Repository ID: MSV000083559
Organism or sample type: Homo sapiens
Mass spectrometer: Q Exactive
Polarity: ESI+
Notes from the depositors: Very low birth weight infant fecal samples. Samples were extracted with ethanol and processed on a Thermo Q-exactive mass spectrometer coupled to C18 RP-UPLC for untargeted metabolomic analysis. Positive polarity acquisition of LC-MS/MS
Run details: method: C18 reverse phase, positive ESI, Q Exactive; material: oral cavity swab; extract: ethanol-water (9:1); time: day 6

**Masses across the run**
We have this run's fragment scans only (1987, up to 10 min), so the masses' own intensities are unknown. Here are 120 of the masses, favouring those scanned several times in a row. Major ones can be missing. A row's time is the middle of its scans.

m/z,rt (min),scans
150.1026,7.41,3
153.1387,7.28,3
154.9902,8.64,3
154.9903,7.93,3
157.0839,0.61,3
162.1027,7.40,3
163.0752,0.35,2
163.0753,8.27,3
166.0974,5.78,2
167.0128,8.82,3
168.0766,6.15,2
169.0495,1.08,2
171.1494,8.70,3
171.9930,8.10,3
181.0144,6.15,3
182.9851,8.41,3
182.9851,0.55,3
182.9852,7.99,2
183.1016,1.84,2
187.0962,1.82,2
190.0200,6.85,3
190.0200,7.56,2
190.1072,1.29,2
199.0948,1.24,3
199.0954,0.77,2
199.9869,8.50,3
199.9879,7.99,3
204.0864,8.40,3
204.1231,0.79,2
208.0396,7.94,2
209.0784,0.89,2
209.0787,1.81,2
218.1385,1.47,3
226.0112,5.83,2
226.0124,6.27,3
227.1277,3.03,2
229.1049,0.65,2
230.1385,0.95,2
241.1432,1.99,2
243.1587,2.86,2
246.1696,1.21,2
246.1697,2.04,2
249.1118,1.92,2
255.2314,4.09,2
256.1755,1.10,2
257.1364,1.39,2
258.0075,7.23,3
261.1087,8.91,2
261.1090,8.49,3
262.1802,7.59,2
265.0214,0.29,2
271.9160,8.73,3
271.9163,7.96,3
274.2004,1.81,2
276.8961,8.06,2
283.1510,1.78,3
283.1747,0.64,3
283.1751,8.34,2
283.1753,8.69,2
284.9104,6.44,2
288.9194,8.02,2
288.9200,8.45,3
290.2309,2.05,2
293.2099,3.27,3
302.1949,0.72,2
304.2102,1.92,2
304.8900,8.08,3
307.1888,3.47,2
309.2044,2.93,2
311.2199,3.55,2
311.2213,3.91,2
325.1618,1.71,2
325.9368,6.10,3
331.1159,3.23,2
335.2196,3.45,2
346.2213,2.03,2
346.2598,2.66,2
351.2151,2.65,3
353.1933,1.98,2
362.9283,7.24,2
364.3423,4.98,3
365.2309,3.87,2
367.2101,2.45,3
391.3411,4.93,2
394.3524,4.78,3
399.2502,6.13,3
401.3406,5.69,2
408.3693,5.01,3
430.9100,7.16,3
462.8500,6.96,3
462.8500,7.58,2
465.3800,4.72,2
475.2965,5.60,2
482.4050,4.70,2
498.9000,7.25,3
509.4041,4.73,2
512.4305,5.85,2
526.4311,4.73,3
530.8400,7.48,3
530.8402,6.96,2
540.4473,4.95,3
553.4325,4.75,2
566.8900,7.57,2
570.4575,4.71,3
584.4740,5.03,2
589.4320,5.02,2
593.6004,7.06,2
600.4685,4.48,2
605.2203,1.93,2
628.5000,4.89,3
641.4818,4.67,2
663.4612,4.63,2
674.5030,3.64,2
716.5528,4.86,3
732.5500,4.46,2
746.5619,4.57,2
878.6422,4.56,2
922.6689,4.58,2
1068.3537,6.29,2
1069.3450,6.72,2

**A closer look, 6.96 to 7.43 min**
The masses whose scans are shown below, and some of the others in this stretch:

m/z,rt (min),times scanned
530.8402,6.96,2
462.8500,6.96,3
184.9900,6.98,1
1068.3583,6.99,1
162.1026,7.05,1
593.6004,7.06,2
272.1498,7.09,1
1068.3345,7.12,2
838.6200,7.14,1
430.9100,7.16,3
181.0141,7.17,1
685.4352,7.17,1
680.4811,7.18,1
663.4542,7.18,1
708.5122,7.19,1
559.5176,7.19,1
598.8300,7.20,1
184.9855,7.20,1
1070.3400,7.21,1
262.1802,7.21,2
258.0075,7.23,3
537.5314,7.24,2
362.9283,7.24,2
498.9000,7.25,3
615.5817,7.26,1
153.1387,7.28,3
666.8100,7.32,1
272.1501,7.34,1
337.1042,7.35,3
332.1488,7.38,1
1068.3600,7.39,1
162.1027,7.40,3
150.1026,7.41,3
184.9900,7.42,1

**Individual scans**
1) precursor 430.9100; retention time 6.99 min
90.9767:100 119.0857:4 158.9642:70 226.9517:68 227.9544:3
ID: Reads as salt cluster ion.

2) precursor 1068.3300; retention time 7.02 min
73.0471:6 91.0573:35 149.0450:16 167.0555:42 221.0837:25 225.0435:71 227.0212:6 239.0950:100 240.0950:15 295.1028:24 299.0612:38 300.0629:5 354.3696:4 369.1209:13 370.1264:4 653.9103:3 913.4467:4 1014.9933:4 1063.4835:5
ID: Reads as siloxane background ion.

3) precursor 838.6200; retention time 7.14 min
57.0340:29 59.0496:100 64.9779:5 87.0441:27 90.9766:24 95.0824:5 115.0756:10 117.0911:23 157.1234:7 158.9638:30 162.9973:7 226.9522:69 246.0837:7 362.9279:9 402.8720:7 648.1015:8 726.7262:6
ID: Low-mass fragments fit 117.0911 C6H13O2+, 115.0756 C6H11O2+, 87.0441 C4H7O2+, 59.0496 C3H7O+, 57.0340 C3H5O+.

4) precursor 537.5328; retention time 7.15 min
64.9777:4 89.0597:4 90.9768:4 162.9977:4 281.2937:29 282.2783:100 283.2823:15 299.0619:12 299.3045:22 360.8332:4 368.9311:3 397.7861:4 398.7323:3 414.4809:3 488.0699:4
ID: [M+H]+ of C34H68N2O2; a weak lead is N-[2-(hexadecanoylamino)ethyl]hexadecanamide, CCCCCCCCCCCCCCCC(=O)NCCNC(=O)CCCCCCCCCCCCCCC or something close to it. This scan alone may not settle the call.
Fragment ions: 299.3045 C18H39N2O+; 282.2783 C18H36NO+; 281.2937 C18H37N2+

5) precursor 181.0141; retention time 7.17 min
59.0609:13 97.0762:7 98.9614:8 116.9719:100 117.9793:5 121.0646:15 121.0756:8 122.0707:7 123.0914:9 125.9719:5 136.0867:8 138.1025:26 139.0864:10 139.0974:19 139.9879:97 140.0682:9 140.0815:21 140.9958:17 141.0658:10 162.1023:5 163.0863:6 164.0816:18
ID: Reads as nickel adduct ion (NiC6H9N3+).

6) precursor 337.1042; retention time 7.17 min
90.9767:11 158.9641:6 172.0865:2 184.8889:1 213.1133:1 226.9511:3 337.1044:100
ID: Ion formula C18H18NaO5+; adduct and structure open. Another ion of the same compound would help confirm this.

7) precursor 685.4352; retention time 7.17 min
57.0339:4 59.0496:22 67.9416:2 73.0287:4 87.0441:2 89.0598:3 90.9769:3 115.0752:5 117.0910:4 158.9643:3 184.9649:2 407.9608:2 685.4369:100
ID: [M+Na]+ of C42H63O4P, probably Tris(2,4-di-tert-butylphenyl)phosphate, CC(C)(C)c1ccc(OP(=O)(Oc2ccc(C(C)(C)C)cc2C(C)(C)C)Oc2ccc(C(C)(C)C)cc2C(C)(C)C)c(C(C)(C)C)c1. Class: Organic phosphoric acids and derivatives. Another ion of the same compound would help confirm this.
Fragment ions: 685.4369 C42H63NaO4P+ precursor; 59.0496 C3H7O+; 57.0339 C3H5O+

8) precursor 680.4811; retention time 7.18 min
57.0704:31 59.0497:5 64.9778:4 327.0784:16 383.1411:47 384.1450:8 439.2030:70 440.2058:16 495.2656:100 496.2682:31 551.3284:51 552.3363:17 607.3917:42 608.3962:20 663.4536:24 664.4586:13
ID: Comes out with scan 7, and the two masses fit one molecule, C42H63O4P, as [M+Na]+ there and [M+NH4]+ here. [M+NH4]+ of C42H63O4P, probably Tris(2,4-di-tert-butylphenyl)phosphate, CC(C)(C)c1ccc(OP(=O)(Oc2ccc(C(C)(C)C)cc2C(C)(C)C)Oc2ccc(C(C)(C)C)cc2C(C)(C)C)c(C(C)(C)C)c1.
Structure candidates for C42H63O4P [M+NH4]+, most likely first: Tris(2,4-di-tert-butylphenyl)phosphate, CC(C)(C)c1ccc(OP(=O)(Oc2ccc(C(C)(C)C)cc2C(C)(C)C)Oc2ccc(C(C)(C)C)cc2C(C)(C)C)c(C(C)(C)C)c1 (0.86); none of these (0.14)
Fragment ions: 664.4586 C42H65O4P+•; 663.4536 C42H64O4P+ (loss of NH3); 607.3917 C38H56O4P+ (loss of C4H11N); 552.3363 C34H49O4P+•; 551.3284 C34H48O4P+ (loss of C8H19N); 495.2656 C30H40O4P+ (loss of C12H27N); 439.2030 C26H32O4P+; 383.1411 C22H24O4P+; 327.0784 C18H16O4P+; 59.0497 C3H7O+; 57.0704 C4H9+

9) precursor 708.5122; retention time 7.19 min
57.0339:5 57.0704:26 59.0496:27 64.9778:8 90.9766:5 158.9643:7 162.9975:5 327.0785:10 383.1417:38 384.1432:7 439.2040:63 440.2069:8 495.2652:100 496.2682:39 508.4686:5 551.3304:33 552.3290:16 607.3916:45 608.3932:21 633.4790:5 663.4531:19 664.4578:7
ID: Losses from the precursor: C2H7N to 663.4531. Low-mass fragments fit 59.0496 C3H7O+, 57.0704 C4H9+.

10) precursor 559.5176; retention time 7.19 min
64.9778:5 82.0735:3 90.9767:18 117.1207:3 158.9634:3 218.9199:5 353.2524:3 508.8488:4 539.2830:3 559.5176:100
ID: Reads as inorganic or metal-containing ion.

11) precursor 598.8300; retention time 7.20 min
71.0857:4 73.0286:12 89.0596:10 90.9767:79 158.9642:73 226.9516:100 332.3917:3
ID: Reads as inorganic or metal-containing ion.

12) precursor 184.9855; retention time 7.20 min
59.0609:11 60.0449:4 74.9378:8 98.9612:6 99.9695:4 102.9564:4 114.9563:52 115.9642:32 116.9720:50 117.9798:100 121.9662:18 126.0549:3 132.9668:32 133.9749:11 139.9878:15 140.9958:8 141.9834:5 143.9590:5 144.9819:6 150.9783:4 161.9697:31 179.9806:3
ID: Reads as inorganic or metal-containing ion.

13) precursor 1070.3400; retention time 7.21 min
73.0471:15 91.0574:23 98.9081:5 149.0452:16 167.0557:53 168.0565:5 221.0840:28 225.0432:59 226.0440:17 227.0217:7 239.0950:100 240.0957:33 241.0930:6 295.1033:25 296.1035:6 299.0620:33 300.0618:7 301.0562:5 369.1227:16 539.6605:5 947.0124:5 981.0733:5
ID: Reads as siloxane background ion.

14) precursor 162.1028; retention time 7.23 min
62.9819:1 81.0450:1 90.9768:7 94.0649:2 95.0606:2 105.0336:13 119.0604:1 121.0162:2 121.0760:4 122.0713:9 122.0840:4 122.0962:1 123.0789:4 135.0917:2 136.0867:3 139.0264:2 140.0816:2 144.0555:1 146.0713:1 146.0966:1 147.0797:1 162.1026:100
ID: Likely formula C9H11N3 ([M+H]+, ion C9H12N3+).
Fragment ions: 162.1026 C9H12N3+ precursor; 147.0797 C8H9N3+•; 146.0713 C8H8N3+ (loss of CH4); 136.0867 C7H10N3+ (loss of C2H2); 135.0917 C8H11N2+ (loss of HCN); 123.0789 C6H9N3+•; 122.0962 C8H12N+ (loss of CN2); 122.0840 C7H10N2+•; 122.0713 C6H8N3+ (loss of C3H4); 121.0760 C7H9N2+ (loss of C2H3N); 119.0604 C7H7N2+ (loss of C2H5N); 95.0606 C5H7N2+ (loss of C4H5N); 94.0649 C6H8N+ (loss of C3H4N2); 81.0450 C4H5N2+ (loss of C5H7N)

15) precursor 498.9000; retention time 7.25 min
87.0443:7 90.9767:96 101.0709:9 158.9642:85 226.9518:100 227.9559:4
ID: Reads as salt cluster ion.

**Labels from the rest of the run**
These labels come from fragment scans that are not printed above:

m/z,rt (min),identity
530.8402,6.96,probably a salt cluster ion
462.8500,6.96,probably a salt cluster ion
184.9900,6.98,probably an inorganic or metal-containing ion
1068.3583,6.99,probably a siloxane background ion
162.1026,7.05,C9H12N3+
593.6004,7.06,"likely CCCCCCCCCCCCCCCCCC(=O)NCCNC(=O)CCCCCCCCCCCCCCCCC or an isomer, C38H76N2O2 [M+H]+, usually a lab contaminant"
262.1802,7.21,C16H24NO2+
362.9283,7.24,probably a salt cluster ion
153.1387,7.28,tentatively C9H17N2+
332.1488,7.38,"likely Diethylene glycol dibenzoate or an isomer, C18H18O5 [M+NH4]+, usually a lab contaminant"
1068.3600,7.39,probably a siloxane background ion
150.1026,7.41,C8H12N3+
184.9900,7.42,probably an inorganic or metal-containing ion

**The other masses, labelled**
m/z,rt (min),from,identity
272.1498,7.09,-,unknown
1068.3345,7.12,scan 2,probably a siloxane background ion
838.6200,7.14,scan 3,unknown
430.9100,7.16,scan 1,probably a salt cluster ion
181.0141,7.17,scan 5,probably a nickel adduct ion
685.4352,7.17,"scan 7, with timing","probably [M+Na]+ of the molecule that gives 680.4811 (likely Tris(2,4-di-tert-butylphenyl)phosphate), usually a lab contaminant"
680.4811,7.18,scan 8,"likely Tris(2,4-di-tert-butylphenyl)phosphate, C42H63O4P [M+NH4]+, usually a lab contaminant"
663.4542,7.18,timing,"probably [M+H]+ of the molecule that gives 680.4811 (likely Tris(2,4-di-tert-butylphenyl)phosphate), usually a lab contaminant"
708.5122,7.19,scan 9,unknown
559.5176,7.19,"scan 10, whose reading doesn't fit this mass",unknown
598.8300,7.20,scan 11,probably an inorganic or metal-containing ion
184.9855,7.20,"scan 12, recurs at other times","probably an inorganic or metal-containing ion (perhaps background, or a peak's tail)"
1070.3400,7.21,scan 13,probably a siloxane background ion
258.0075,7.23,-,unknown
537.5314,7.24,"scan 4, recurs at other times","tentatively N-[2-(hexadecanoylamino)ethyl]hexadecanamide or an isomer, C34H68N2O2 [M+H]+, usually a lab contaminant (perhaps background, or a peak's tail)"
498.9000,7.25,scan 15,probably a salt cluster ion
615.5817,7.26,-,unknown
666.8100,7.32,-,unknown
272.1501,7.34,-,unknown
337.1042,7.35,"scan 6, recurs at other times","probably C18H18NaO5+ (perhaps background, or a peak's tail)"
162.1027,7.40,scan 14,probably C9H11N3 [M+H]+

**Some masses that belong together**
- At 7.18 min, 3 masses probably come from one molecule, likely Tris(2,4-di-tert-butylphenyl)phosphate (C42H63O4P), usually a lab contaminant: 680.4811 [M+NH4]+, 663.4542 [M+H]+ and 685.4352 [M+Na]+.